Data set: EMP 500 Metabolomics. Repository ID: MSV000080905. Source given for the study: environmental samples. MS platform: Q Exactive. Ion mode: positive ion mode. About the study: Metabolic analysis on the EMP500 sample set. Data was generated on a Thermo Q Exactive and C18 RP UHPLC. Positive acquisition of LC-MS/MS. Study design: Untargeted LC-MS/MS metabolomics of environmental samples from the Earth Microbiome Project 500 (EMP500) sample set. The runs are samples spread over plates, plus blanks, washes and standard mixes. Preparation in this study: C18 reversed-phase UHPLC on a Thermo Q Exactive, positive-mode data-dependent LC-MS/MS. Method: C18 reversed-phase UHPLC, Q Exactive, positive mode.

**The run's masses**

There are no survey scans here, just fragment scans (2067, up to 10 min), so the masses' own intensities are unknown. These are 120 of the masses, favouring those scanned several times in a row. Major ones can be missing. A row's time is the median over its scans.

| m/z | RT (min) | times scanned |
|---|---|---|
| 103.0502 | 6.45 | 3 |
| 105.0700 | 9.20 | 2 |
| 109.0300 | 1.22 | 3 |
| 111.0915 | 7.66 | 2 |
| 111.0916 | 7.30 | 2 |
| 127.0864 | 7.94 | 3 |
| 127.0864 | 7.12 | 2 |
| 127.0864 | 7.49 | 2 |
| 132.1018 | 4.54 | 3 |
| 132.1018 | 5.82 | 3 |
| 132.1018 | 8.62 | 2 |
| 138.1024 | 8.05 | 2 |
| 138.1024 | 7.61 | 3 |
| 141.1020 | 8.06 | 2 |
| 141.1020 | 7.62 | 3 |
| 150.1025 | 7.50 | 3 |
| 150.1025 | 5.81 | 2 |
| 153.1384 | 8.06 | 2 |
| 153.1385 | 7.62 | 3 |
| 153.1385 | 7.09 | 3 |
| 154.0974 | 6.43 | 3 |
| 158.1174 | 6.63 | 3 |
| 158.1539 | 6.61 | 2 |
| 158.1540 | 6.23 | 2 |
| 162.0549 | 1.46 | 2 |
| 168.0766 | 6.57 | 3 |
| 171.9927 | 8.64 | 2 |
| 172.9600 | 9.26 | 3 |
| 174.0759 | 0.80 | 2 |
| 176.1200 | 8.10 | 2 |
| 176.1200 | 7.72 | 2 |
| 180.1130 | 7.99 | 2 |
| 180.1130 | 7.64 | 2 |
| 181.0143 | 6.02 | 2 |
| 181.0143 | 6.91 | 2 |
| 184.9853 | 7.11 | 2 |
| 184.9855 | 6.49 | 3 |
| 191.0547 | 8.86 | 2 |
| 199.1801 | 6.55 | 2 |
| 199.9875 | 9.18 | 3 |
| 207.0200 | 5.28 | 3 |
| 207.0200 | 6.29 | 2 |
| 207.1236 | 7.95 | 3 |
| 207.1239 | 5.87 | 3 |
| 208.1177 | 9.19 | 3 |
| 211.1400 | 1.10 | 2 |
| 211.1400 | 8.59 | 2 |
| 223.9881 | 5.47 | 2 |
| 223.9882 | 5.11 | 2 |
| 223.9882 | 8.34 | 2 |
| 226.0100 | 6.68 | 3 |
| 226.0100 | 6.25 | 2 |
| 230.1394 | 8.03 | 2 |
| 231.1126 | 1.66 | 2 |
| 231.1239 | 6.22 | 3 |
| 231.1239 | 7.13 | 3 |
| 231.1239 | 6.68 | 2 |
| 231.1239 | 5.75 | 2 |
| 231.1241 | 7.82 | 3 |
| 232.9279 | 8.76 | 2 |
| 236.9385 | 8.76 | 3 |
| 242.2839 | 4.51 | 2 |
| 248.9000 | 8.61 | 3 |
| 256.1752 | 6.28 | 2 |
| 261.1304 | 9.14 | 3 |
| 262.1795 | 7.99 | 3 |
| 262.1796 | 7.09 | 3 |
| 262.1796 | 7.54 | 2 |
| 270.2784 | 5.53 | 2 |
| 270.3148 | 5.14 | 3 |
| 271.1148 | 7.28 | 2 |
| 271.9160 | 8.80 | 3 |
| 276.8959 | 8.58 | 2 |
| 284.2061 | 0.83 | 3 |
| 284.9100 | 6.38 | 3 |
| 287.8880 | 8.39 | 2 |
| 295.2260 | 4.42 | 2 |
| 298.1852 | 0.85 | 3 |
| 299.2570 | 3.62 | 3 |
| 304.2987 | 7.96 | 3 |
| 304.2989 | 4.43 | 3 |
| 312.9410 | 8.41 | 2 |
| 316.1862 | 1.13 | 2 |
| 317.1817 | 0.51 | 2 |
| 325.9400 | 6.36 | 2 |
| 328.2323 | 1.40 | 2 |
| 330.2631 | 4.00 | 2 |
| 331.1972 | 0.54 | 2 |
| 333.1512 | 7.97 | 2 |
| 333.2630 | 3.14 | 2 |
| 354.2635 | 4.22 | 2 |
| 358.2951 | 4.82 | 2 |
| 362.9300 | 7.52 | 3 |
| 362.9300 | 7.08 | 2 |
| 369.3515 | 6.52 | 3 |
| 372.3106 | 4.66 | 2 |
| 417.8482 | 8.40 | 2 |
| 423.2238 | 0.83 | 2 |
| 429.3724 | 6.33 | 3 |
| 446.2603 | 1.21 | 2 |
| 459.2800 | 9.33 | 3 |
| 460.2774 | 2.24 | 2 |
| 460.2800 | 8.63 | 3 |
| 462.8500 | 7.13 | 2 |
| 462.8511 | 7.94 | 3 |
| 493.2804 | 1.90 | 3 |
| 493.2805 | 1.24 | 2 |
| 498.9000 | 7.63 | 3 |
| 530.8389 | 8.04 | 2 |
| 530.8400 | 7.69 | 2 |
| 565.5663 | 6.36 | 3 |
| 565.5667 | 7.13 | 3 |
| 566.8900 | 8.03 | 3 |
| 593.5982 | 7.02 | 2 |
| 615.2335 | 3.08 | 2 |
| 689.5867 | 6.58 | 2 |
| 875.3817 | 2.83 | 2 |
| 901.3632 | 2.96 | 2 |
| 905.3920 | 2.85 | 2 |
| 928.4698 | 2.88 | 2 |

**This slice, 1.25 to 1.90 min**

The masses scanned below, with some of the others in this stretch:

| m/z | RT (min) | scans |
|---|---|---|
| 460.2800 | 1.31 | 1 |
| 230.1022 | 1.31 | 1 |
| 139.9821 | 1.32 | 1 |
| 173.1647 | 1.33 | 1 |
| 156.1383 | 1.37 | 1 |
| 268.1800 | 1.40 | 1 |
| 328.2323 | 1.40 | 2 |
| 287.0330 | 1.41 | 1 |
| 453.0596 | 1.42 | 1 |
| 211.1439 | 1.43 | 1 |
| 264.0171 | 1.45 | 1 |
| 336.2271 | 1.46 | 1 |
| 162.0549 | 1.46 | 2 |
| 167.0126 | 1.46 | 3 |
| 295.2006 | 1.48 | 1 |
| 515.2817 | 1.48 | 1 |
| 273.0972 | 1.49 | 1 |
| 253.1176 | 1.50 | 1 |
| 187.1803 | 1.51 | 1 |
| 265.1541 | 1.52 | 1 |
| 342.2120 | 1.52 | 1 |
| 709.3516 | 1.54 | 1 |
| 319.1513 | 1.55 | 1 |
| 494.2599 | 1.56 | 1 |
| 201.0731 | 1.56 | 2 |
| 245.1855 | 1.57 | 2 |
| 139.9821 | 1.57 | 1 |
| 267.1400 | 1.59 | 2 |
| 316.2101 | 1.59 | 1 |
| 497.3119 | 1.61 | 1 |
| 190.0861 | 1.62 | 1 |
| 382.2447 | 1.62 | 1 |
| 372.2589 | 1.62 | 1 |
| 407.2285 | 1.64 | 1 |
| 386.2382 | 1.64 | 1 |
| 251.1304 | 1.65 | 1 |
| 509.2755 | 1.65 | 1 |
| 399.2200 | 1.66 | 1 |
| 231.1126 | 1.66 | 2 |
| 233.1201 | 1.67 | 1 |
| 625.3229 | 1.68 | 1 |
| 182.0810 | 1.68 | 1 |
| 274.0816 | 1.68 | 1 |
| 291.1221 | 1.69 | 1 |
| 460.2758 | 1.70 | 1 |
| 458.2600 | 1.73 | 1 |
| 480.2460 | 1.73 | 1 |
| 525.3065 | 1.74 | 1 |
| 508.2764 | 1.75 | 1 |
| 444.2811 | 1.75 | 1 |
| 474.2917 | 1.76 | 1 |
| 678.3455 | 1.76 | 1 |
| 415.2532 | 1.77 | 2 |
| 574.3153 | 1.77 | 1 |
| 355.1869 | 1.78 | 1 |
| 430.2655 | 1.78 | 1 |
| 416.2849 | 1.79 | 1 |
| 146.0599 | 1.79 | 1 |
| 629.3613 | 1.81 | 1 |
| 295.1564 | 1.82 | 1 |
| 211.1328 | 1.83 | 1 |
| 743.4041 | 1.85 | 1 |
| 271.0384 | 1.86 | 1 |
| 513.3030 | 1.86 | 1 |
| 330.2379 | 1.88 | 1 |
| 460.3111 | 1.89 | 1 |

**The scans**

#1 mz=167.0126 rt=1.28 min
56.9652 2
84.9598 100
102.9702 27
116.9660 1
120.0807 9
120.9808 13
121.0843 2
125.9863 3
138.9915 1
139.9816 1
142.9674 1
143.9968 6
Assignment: Reads as calcium adduct ion (CaC5H7N2O2+). Estimated probability 0.86.

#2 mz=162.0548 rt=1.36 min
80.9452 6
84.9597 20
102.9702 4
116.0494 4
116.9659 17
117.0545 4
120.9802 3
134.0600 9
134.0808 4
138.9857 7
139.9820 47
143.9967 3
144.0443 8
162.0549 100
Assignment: Reads as magnesium adduct ion (MgC3H12N3OS+). Estimated probability 0.56.

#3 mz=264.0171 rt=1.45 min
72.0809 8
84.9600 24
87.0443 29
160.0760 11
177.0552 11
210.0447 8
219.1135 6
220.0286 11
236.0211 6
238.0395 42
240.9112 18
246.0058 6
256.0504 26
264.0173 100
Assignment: Losses from the precursor: CO2 to 220.0286. Fragments with one fitting formula: 87.0443 C4H7O2+. No confident formula. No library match.

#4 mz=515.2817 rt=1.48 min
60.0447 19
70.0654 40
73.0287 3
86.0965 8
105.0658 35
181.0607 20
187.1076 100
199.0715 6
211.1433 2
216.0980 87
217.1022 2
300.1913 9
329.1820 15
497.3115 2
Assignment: C22H39N6O8+; most likely C22H38N6O8 as [M+H]+. No structure assigned. Estimated probability 0.87. Class: Polypeptides. A better scan would help confirm this.
Assigned peaks: 60.0447 C2H6NO+ | 70.0654 C4H8N+ | 86.0965 C5H12N+ | 105.0658 C3H9N2O2+ | 181.0607 C8H9N2O3+ | 187.1076 C8H15N2O3+ | 199.0715 C8H11N2O4+ | 216.0980 C8H14N3O4+ | 300.1913 C14H26N3O4+ | 329.1820 C14H25N4O5+

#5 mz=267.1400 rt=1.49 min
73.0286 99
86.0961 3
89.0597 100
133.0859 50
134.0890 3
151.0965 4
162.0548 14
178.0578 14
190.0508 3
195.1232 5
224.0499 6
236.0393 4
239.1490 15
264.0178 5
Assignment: Fragments with one fitting formula: 89.0597 C4H9O2+, 73.0286 C3H5O2+. No confident formula. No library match.

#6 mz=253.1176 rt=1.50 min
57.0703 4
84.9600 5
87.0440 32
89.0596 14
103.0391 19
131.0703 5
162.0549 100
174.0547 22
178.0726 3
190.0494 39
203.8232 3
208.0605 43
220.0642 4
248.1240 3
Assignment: C12H17N2O4+; most likely C12H13NO4 as [M+NH4]+. No structure assigned. Estimated probability 0.94.
Assigned peaks: 87.0440 C4H7O2+ | 89.0596 C4H9O2+ | 103.0391 C4H7O3+ | 131.0703 C6H11O3+ | 162.0549 C9H8NO2+ (C3H9NO2 lost) | 174.0547 C10H8NO2+ | 190.0494 C10H8NO3+ | 208.0605 C10H10NO4+ (C2H7N lost)

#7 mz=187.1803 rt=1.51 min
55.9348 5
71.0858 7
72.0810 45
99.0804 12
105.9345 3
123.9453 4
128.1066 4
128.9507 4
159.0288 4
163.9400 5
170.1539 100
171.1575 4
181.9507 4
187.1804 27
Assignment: Tentatively putrescine-C6:0, CCCCCC(=O)NCCCCN or a related isomer (C10H22N2O, [M+H]+). This structure is predicted, not taken from a compound database. Estimated probability 0.59. Class: Carboximidic acids and derivatives.
Assigned peaks: 71.0858 C5H11+ | 72.0810 C4H10N+ | 99.0804 C6H11O+ (C4H12N2 lost) | 128.1066 C7H14NO+ (C3H9N lost) | 170.1539 C10H20NO+ (NH3 lost) | 187.1804 precursor

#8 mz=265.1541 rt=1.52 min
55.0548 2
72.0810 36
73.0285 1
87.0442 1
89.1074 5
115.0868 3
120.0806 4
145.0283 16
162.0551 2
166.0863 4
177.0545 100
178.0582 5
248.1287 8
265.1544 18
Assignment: Neutral formula C14H20N2O3 ([M+H]+); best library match Feruloylputrescine, SMILES C(=CC(=O)NCCCCN)c1ccc(O)c(OC)c1.
Assigned peaks: 72.0810 C4H10N+ | 89.1074 C4H13N2+ | 115.0868 C5H11N2O+ | 145.0283 C9H5O2+ | 177.0545 C10H9O3+ feruloyl acylium | 248.1287 C14H18NO3+ (NH3 lost) | 265.1544 precursor

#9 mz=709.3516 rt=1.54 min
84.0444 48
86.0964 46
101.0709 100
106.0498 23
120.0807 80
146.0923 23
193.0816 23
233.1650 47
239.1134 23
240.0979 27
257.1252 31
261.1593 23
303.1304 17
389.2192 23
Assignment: Fragments with one fitting formula: 146.0923 C5H12N3O2+, 120.0807 C8H10N+, 106.0498 C3H8NO3+, 101.0709 C4H9N2O+, 86.0964 C5H12N+, 84.0444 C4H6NO+. No confident formula. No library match.

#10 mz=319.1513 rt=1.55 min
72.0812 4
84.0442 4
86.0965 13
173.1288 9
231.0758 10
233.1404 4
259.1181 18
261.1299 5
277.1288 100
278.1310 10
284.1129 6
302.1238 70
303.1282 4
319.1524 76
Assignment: Tentative composition C14H19N6O3+. Estimated probability 0.77.
Assigned peaks: 84.0442 C4H6NO+ | 86.0965 C5H12N+ | 231.0758 C12H11N2O3+ (C2H8N4 lost) | 259.1181 C13H15N4O2+ (CH4N2O lost) | 277.1288 C13H17N4O3+ (CH2N2 lost) | 284.1129 C14H14N5O2+ (H2O + NH3 lost) | 302.1238 C14H16N5O3+ (NH3 lost) | 319.1524 precursor

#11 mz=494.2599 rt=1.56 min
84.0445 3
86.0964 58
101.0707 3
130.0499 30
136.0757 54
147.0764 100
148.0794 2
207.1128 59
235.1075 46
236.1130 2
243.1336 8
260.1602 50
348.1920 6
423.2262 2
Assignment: C23H36N5O7+; most likely C23H35N5O7 as [M+H]+. No structure assigned. Estimated probability 1.00. Class: Polypeptides.
Assigned peaks: 86.0964 C5H12N+ | 130.0499 C5H8NO3+ | 136.0757 C8H10NO+ | 147.0764 C5H11N2O3+ | 207.1128 C11H15N2O2+ | 235.1075 C12H15N2O3+ | 243.1336 C11H19N2O4+ | 260.1602 C11H22N3O4+ | 348.1920 C18H26N3O4+
Structure candidates for C23H35N5O7 [M+H]+, most likely first: CC(C)CC(NC(=O)C(Cc1ccc(O)cc1)NC(=O)C(C)N)C(=O)NC(CCC(N)=O)C(=O)O (in silico) (14%) | other (86%)

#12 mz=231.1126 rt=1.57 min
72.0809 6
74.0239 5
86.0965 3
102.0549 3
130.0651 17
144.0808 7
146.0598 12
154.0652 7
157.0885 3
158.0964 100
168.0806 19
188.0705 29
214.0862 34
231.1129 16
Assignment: Putatively Tetrahydroharman-3-carboxylic acid (C13H14N2O2, [M+H]+): CC1NC(C(=O)O)Cc2c1[nH]c1ccccc21. Class: Alkaloids and derivatives / Harmala alkaloids.
Assigned peaks: 74.0239 C2H4NO2+ | 102.0549 C4H8NO2+ | 130.0651 C9H8N+ indolylmethyl (quinolinium) | 144.0808 C10H10N+ (C3H5NO2 lost) | 146.0598 C9H8NO+ (C4H7NO lost) | 154.0652 C11H8N+ (C2H7NO2 lost) | 158.0964 C11H12N+ (C2H3NO2 lost) | 168.0806 C12H10N+ (CH5NO2 lost) | 188.0705 C11H10NO2+ (C2H5N lost) | 214.0862 C13H12NO2+ (NH3 lost) | 231.1129 precursor

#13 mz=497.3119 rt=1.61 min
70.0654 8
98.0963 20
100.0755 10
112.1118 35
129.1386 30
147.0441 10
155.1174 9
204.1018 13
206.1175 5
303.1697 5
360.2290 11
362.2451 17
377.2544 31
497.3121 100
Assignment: C28H41N4O4+; most likely C28H40N4O4 as [M+H]+. No structure assigned. Estimated probability 0.93.
Assigned peaks: 70.0654 C4H8N+ | 98.0963 C6H12N+ | 100.0755 C5H10NO+ | 112.1118 C7H14N+ | 129.1386 C7H17N2+ | 147.0441 C9H7O2+ | 155.1174 C8H15N2O+ | 204.1018 C12H14NO2+ | 206.1175 C12H16NO2+ | 303.1697 C17H23N2O3+ | 360.2290 C20H30N3O3+ | 377.2544 C20H33N4O3+ | 497.3121 precursor
Structure candidates for C28H40N4O4 [M+H]+, most likely first: O=C1CC(c2ccc(O)cc2)NCCCNCCCCN(C(=O)CCc2ccc(O)cc2)CCCN1 (in silico) (20%) | other (80%)

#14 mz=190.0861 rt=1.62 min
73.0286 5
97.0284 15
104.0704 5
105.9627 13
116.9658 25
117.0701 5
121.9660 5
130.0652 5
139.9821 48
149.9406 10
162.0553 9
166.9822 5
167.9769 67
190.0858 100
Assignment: Reads as inorganic or metal-containing ion. Estimated probability 0.80.

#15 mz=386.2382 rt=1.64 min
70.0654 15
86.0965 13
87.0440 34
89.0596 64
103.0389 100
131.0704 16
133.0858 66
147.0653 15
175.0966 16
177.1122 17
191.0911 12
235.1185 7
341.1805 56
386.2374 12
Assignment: C16H36NO9+; most likely C16H32O9 as [M+NH4]+. No structure assigned. Estimated probability 0.95.
Assigned peaks: 87.0440 C4H7O2+ | 89.0596 C4H9O2+ | 103.0389 C4H7O3+ | 131.0704 C6H11O3+ | 133.0858 C6H13O3+ | 147.0653 C6H11O4+ | 175.0966 C8H15O4+ | 177.1122 C8H17O4+ | 191.0911 C8H15O5+ | 341.1805 C14H29O9+ (C2H7N lost) | 386.2374 precursor
Structure candidates for C16H32O9 [M+NH4]+, most likely first: CCOC(=O)COCCOCCOCCOCCOCCOCCO (14%) | other (86%)

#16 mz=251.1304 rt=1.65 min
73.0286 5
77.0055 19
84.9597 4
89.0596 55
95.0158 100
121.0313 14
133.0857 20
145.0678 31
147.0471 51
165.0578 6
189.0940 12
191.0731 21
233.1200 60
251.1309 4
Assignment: Formula only (level 4): C11H22O4S, [M+H]+.
Assigned peaks: 73.0286 C3H5O2+ | 77.0055 C2H5OS+ | 89.0596 C4H9O2+ | 95.0158 C2H7O2S+ | 121.0313 C4H9O2S+ | 133.0857 C6H13O3+ | 145.0678 C7H13OS+ | 147.0471 C6H11O2S+ | 165.0578 C6H13O3S+ (C5H10O lost) | 189.0940 C9H17O2S+ (C2H6O2 lost) | 191.0731 C8H15O3S+ (C3H8O lost) | 233.1200 C11H21O3S+ (H2O lost) | 251.1309 precursor

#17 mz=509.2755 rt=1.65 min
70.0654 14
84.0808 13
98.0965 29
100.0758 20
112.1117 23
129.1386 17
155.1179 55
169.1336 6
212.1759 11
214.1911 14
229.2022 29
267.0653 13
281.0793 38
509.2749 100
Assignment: C28H37N4O5+; most likely C28H36N4O5 as [M+H]+. No structure assigned. A better scan would help confirm this. Estimated probability 0.88.
Assigned peaks: 70.0654 C4H8N+ | 84.0808 C5H10N+ | 98.0965 C6H12N+ | 100.0758 C5H10NO+ | 112.1117 C7H14N+ | 129.1386 C7H17N2+ | 155.1179 C8H15N2O+ | 169.1336 C9H17N2O+ | 212.1759 C11H22N3O+ | 214.1911 C11H24N3O+ | 229.2022 C11H25N4O+ | 509.2749 precursor

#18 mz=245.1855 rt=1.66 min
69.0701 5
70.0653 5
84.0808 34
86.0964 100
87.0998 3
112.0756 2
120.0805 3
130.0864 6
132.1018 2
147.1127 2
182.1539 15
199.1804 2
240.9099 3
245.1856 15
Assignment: Tentative: Leucylleucine (C12H24N2O3, [M+H]+), CC(C)CC(N)C(=O)NC(CC(C)C)C(=O)O, or a close isomer. The isomer H-Leu-Ile-OH (CCC(C)C(NC(=O)C(N)CC(C)C)C(=O)O) fits about as well. Class: Organic acids and derivatives / Carboxylic acids and derivatives.
Assigned peaks: 70.0653 C4H8N+ | 84.0808 C5H10N+ | 86.0964 C5H12N+ | 120.0805 C8H10N+ | 132.1018 C6H14NO2+ | 199.1804 C11H23N2O+ (CH2O2 lost) | 245.1856 precursor

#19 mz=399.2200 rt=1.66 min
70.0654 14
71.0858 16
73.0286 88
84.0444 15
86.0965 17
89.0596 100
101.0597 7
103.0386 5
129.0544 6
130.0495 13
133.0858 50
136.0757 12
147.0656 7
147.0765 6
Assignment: Fragments with one fitting formula: 147.0765 C5H11N2O3+, 136.0757 C8H10NO+, 130.0495 C5H8NO3+, 103.0386 C4H7O3+, 101.0597 C5H9O2+, 89.0596 C4H9O2+, 86.0965 C5H12N+, 84.0444 C4H6NO+, 73.0286 C3H5O2+, 71.0858 C5H11+, 70.0654 C4H8N+. No confident formula. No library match.

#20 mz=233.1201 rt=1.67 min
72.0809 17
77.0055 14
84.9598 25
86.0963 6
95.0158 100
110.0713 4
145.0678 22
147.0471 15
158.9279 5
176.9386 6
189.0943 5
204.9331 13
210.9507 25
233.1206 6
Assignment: Comes out with scan 16, and together they fit one molecule, C11H22O4S, as [M+H]+ there and [M+H-H2O]+ here. Without that clue: No confident formula. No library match.

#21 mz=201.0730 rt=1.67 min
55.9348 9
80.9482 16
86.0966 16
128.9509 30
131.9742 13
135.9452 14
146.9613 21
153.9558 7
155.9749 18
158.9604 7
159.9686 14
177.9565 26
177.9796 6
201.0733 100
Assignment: Reads as inorganic or metal-containing ion. Estimated probability 0.80.

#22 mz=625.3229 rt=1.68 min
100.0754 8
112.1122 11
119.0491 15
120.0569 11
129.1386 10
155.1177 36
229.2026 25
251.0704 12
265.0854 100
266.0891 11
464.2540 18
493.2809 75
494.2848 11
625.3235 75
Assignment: Losses from the precursor: C5H8O4 to 493.2809. Fragments with one fitting formula: 129.1386 C7H17N2+, 112.1122 C7H14N+. No confident formula. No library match.

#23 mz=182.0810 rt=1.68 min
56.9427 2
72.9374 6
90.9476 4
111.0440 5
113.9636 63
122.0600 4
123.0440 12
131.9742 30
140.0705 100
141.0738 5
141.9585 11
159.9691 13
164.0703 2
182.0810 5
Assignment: Tentative composition C9H12NO3+. Much of the strong signal is not assigned to this ion.

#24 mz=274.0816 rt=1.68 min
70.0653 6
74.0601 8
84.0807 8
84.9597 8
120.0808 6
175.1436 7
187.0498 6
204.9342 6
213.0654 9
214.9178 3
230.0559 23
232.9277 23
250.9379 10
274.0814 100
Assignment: Fragments with one fitting formula: 120.0808 C8H10N+, 84.0807 C5H10N+, 74.0601 C3H8NO+, 70.0653 C4H8N+. No confident formula. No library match.

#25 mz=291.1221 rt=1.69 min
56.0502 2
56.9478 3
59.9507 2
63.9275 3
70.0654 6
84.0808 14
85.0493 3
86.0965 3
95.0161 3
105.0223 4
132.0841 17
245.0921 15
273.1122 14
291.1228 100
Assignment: Losses from the precursor: H2O to 273.1122. Fragments with one fitting formula: 86.0965 C5H12N+, 84.0808 C5H10N+, 70.0654 C4H8N+, 56.0502 C3H6N+. No confident formula. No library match.

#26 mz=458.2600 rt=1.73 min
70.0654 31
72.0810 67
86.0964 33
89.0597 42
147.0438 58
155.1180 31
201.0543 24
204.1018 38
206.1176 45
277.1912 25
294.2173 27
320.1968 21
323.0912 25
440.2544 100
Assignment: C20H36N5O7+; most likely C20H35N5O7 as [M+H]+. No structure assigned. A better scan would help confirm this. Estimated probability 0.72.
Assigned peaks: 70.0654 C4H8N+ | 72.0810 C4H10N+ | 86.0964 C5H12N+ | 89.0597 C4H9O2+ | 147.0438 C9H7O2+ | 155.1180 C8H15N2O+ | 201.0543 C12H9O3+ | 204.1018 C12H14NO2+ | 206.1176 C12H16NO2+ | 277.1912 C16H25N2O2+ | 294.2173 C16H28N3O2+ | 320.1968 C17H26N3O3+

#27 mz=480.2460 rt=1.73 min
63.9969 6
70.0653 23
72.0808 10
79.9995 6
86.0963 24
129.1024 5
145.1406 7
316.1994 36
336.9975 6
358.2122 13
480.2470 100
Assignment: Fragments with one fitting formula: 129.1024 C6H13N2O+, 86.0963 C5H12N+, 72.0808 C4H10N+, 70.0653 C4H8N+. No confident formula. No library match.

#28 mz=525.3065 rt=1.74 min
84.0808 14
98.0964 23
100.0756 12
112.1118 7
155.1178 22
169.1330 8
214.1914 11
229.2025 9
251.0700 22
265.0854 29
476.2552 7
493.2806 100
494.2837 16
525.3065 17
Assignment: C29H41N4O5+; most likely C29H40N4O5 as [M+H]+. No structure assigned. Estimated probability 0.96.
Assigned peaks: 84.0808 C5H10N+ | 98.0964 C6H12N+ | 100.0756 C5H10NO+ | 112.1118 C7H14N+ | 155.1178 C8H15N2O+ | 169.1330 C9H17N2O+ | 214.1914 C11H24N3O+ | 229.2025 C11H25N4O+ | 251.0700 C16H11O3+ | 265.0854 C17H13O3+ | 476.2552 C28H34N3O4+ | 493.2806 C28H37N4O4+ (CH4O lost) | 525.3065 precursor

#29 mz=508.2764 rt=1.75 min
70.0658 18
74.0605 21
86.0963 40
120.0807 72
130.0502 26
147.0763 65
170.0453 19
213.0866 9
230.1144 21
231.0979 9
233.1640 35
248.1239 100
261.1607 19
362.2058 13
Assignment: C24H38N5O7+; most likely C24H37N5O7 as [M+H]+. No structure assigned. Estimated probability 0.80. Class: Polypeptides.
Assigned peaks: 70.0658 C4H8N+ | 74.0605 C3H8NO+ | 86.0963 C5H12N+ | 120.0807 C8H10N+ | 130.0502 C5H8NO3+ | 147.0763 C5H11N2O3+ | 213.0866 C9H13N2O4+ | 230.1144 C9H16N3O4+ | 231.0979 C9H15N2O5+ | 233.1640 C14H21N2O+ | 248.1239 C9H18N3O5+ | 261.1607 C15H21N2O2+ | 362.2058 C19H28N3O4+
Structure candidates for C24H37N5O7 [M+H]+, most likely first: CCC(C)C(NC(=O)C(N)Cc1ccccc1)C(=O)NC(CCO)C(=O)NC(CCC(N)=O)C(=O)O (in silico) (6%) | CCC(C)C(NC(=O)C(N)Cc1ccccc1)C(=O)NC(C(=O)NC(CCC(N)=O)C(=O)O)C(C)O (in silico) (5%) | other (89%)

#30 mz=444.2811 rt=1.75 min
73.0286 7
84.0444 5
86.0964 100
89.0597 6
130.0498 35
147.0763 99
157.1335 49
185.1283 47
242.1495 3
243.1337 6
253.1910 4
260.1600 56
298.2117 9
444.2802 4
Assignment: C20H38N5O6+; most likely C20H37N5O6 as [M+H]+. No structure assigned. Estimated probability 0.99.
Assigned peaks: 73.0286 C3H5O2+ | 84.0444 C4H6NO+ | 86.0964 C5H12N+ | 89.0597 C4H9O2+ | 130.0498 C5H8NO3+ | 147.0763 C5H11N2O3+ | 157.1335 C8H17N2O+ | 185.1283 C9H17N2O2+ | 243.1337 C11H19N2O4+ | 253.1910 C14H25N2O2+ | 260.1600 C11H22N3O4+ | 298.2117 C15H28N3O3+ | 444.2802 precursor

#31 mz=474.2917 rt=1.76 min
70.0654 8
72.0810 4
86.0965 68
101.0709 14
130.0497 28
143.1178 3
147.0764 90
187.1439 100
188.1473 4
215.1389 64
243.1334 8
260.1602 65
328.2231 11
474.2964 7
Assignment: C21H40N5O7+; most likely C21H39N5O7 as [M+H]+. No structure assigned. Estimated probability 0.98.
Assigned peaks: 70.0654 C4H8N+ | 72.0810 C4H10N+ | 86.0965 C5H12N+ | 101.0709 C4H9N2O+ | 130.0497 C5H8NO3+ | 147.0764 C5H11N2O3+ | 187.1439 C9H19N2O2+ | 215.1389 C10H19N2O3+ | 243.1334 C11H19N2O4+ | 260.1602 C11H22N3O4+ | 328.2231 C16H30N3O4+ | 474.2964 precursor

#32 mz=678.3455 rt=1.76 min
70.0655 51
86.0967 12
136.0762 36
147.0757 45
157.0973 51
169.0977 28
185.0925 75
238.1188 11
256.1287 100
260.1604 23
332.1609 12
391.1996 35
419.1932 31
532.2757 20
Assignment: Tentative composition C31H48N7O10+. Estimated probability 0.65.
Assigned peaks: 70.0655 C4H8N+ | 86.0967 C5H12N+ | 136.0762 C8H10NO+ | 147.0757 C5H11N2O3+ | 157.0973 C7H13N2O2+ | 169.0977 C8H13N2O2+ | 185.0925 C8H13N2O3+ | 238.1188 C11H16N3O3+ | 256.1287 C11H18N3O4+ | 260.1604 C11H22N3O4+ | 532.2757 C26H38N5O7+

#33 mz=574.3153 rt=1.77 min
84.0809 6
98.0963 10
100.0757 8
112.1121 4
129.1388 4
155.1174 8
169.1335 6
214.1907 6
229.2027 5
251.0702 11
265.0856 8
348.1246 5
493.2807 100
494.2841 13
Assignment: Fragments with one fitting formula: 169.1335 C9H17N2O+, 100.0757 C5H10NO+, 98.0963 C6H12N+, 84.0809 C5H10N+. Tentative formulas, best first: C27H48N3O8S+, score 0.10. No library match.

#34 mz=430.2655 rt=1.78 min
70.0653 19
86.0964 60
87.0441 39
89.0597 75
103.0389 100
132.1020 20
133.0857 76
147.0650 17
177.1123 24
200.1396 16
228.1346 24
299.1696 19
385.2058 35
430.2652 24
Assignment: The ion is C18H40NO10+. Estimated probability 0.97.
Assigned peaks: 87.0441 C4H7O2+ | 89.0597 C4H9O2+ | 103.0389 C4H7O3+ | 133.0857 C6H13O3+ | 147.0650 C6H11O4+ | 177.1123 C8H17O4+ | 299.1696 C12H27O8+ | 385.2058 C16H33O10+ (C2H7N lost) | 430.2652 precursor

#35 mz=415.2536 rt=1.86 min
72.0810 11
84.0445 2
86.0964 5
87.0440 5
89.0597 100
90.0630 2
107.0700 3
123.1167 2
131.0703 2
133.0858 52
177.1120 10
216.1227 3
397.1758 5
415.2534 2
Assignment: The ion is C18H39O10+. Estimated probability 1.00.
Assigned peaks: 87.0440 C4H7O2+ | 89.0597 C4H9O2+ | 133.0858 C6H13O3+ | 177.1120 C8H17O4+ | 415.2534 precursor

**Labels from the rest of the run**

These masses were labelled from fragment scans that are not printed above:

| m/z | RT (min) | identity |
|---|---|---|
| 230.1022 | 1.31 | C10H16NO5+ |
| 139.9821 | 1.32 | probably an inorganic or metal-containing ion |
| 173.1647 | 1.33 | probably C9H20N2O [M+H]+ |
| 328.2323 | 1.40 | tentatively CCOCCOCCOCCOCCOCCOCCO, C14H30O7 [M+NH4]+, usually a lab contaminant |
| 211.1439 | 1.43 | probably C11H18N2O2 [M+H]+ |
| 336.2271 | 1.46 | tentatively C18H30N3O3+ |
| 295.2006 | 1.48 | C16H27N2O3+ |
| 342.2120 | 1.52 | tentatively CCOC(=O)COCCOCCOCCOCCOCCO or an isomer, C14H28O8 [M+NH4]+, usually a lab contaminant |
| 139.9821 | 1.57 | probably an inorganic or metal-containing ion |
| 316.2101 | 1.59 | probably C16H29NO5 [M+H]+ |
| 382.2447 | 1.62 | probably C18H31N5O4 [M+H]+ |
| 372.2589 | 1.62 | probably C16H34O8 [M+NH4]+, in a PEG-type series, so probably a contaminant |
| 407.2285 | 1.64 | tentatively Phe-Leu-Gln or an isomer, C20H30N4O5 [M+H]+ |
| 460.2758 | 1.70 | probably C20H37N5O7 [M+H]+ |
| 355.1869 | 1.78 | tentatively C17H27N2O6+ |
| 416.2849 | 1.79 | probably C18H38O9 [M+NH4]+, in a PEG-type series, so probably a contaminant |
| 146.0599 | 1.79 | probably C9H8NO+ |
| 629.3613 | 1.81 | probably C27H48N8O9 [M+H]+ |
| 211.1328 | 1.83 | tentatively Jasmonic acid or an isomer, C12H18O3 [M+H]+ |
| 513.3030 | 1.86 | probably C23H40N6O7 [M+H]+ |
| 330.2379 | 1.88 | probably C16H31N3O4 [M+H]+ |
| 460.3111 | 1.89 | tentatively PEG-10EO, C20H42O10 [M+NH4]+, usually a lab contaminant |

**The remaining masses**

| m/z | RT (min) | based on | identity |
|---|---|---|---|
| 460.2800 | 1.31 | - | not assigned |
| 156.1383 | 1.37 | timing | probably [M+H-NH3]+ of the molecule that gives 173.1647 (C9H20N2O) |
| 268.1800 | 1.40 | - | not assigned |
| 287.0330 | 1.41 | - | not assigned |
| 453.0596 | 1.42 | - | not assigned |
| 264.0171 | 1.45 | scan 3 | not assigned |
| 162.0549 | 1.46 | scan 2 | probably a magnesium adduct ion |
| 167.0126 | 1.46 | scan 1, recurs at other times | probably a calcium adduct ion (perhaps background, or a peak's tail) |
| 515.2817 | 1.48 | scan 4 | probably C22H38N6O8 [M+H]+ |
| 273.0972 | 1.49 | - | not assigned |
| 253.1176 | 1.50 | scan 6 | probably C12H13NO4 [M+NH4]+ |
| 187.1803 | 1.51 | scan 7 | tentatively putrescine-C6:0 or an isomer, C10H22N2O [M+H]+ |
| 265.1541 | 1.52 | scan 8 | putatively Feruloylputrescine, C14H20N2O3 [M+H]+ |
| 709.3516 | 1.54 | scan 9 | not assigned |
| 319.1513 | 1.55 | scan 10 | tentatively C14H19N6O3+ |
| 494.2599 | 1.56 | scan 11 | probably C23H35N5O7 [M+H]+ |
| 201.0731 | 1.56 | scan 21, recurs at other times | probably an inorganic or metal-containing ion (perhaps background, or a peak's tail) |
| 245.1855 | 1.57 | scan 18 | tentatively Leucylleucine or an isomer, C12H24N2O3 [M+H]+ |
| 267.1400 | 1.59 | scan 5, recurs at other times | not assigned (perhaps background, or a peak's tail) |
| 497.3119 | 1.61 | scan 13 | probably C28H40N4O4 [M+H]+ |
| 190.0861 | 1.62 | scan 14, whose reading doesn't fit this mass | not assigned |
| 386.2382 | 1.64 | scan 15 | probably C16H32O9 [M+NH4]+ |
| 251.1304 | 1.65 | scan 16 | probably C11H22O4S [M+H]+ |
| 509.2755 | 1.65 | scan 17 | probably C28H36N4O5 [M+H]+ |
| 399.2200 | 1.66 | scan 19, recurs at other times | not assigned (perhaps background, or a peak's tail) |
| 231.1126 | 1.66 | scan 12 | putatively Tetrahydroharman-3-carboxylic acid, C13H14N2O2 [M+H]+ |
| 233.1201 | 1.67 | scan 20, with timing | probably [M+H-H2O]+ of the molecule that gives 251.1304 (C11H22O4S) |
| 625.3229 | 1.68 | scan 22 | not assigned |
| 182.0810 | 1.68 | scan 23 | tentatively C9H12NO3+ (the spectrum may be mixed) |
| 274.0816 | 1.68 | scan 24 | not assigned |
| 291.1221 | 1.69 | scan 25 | not assigned |
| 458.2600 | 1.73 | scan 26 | probably C20H35N5O7 [M+H]+ |
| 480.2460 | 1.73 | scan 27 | not assigned |
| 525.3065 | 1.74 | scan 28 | probably C29H40N4O5 [M+H]+ |
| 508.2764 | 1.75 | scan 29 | probably C24H37N5O7 [M+H]+ |
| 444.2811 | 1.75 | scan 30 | probably C20H37N5O6 [M+H]+ |
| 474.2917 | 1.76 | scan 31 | probably C21H39N5O7 [M+H]+ |
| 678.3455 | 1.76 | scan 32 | tentatively C31H48N7O10+ |
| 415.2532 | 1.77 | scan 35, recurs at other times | C18H39O10+ (perhaps background, or a peak's tail) |
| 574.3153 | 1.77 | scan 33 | not assigned |
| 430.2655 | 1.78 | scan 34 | C18H40NO10+ |
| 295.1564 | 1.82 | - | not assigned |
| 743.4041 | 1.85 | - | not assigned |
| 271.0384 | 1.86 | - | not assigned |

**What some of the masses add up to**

- At 1.33 min, 2 masses probably come from one molecule, C9H20N2O: 173.1647 [M+H]+ and 156.1383 [M+H-NH3]+.
- At 1.65 min, 2 masses probably come from one molecule, C11H22O4S: 251.1304 [M+H]+ and 233.1201 [M+H-H2O]+.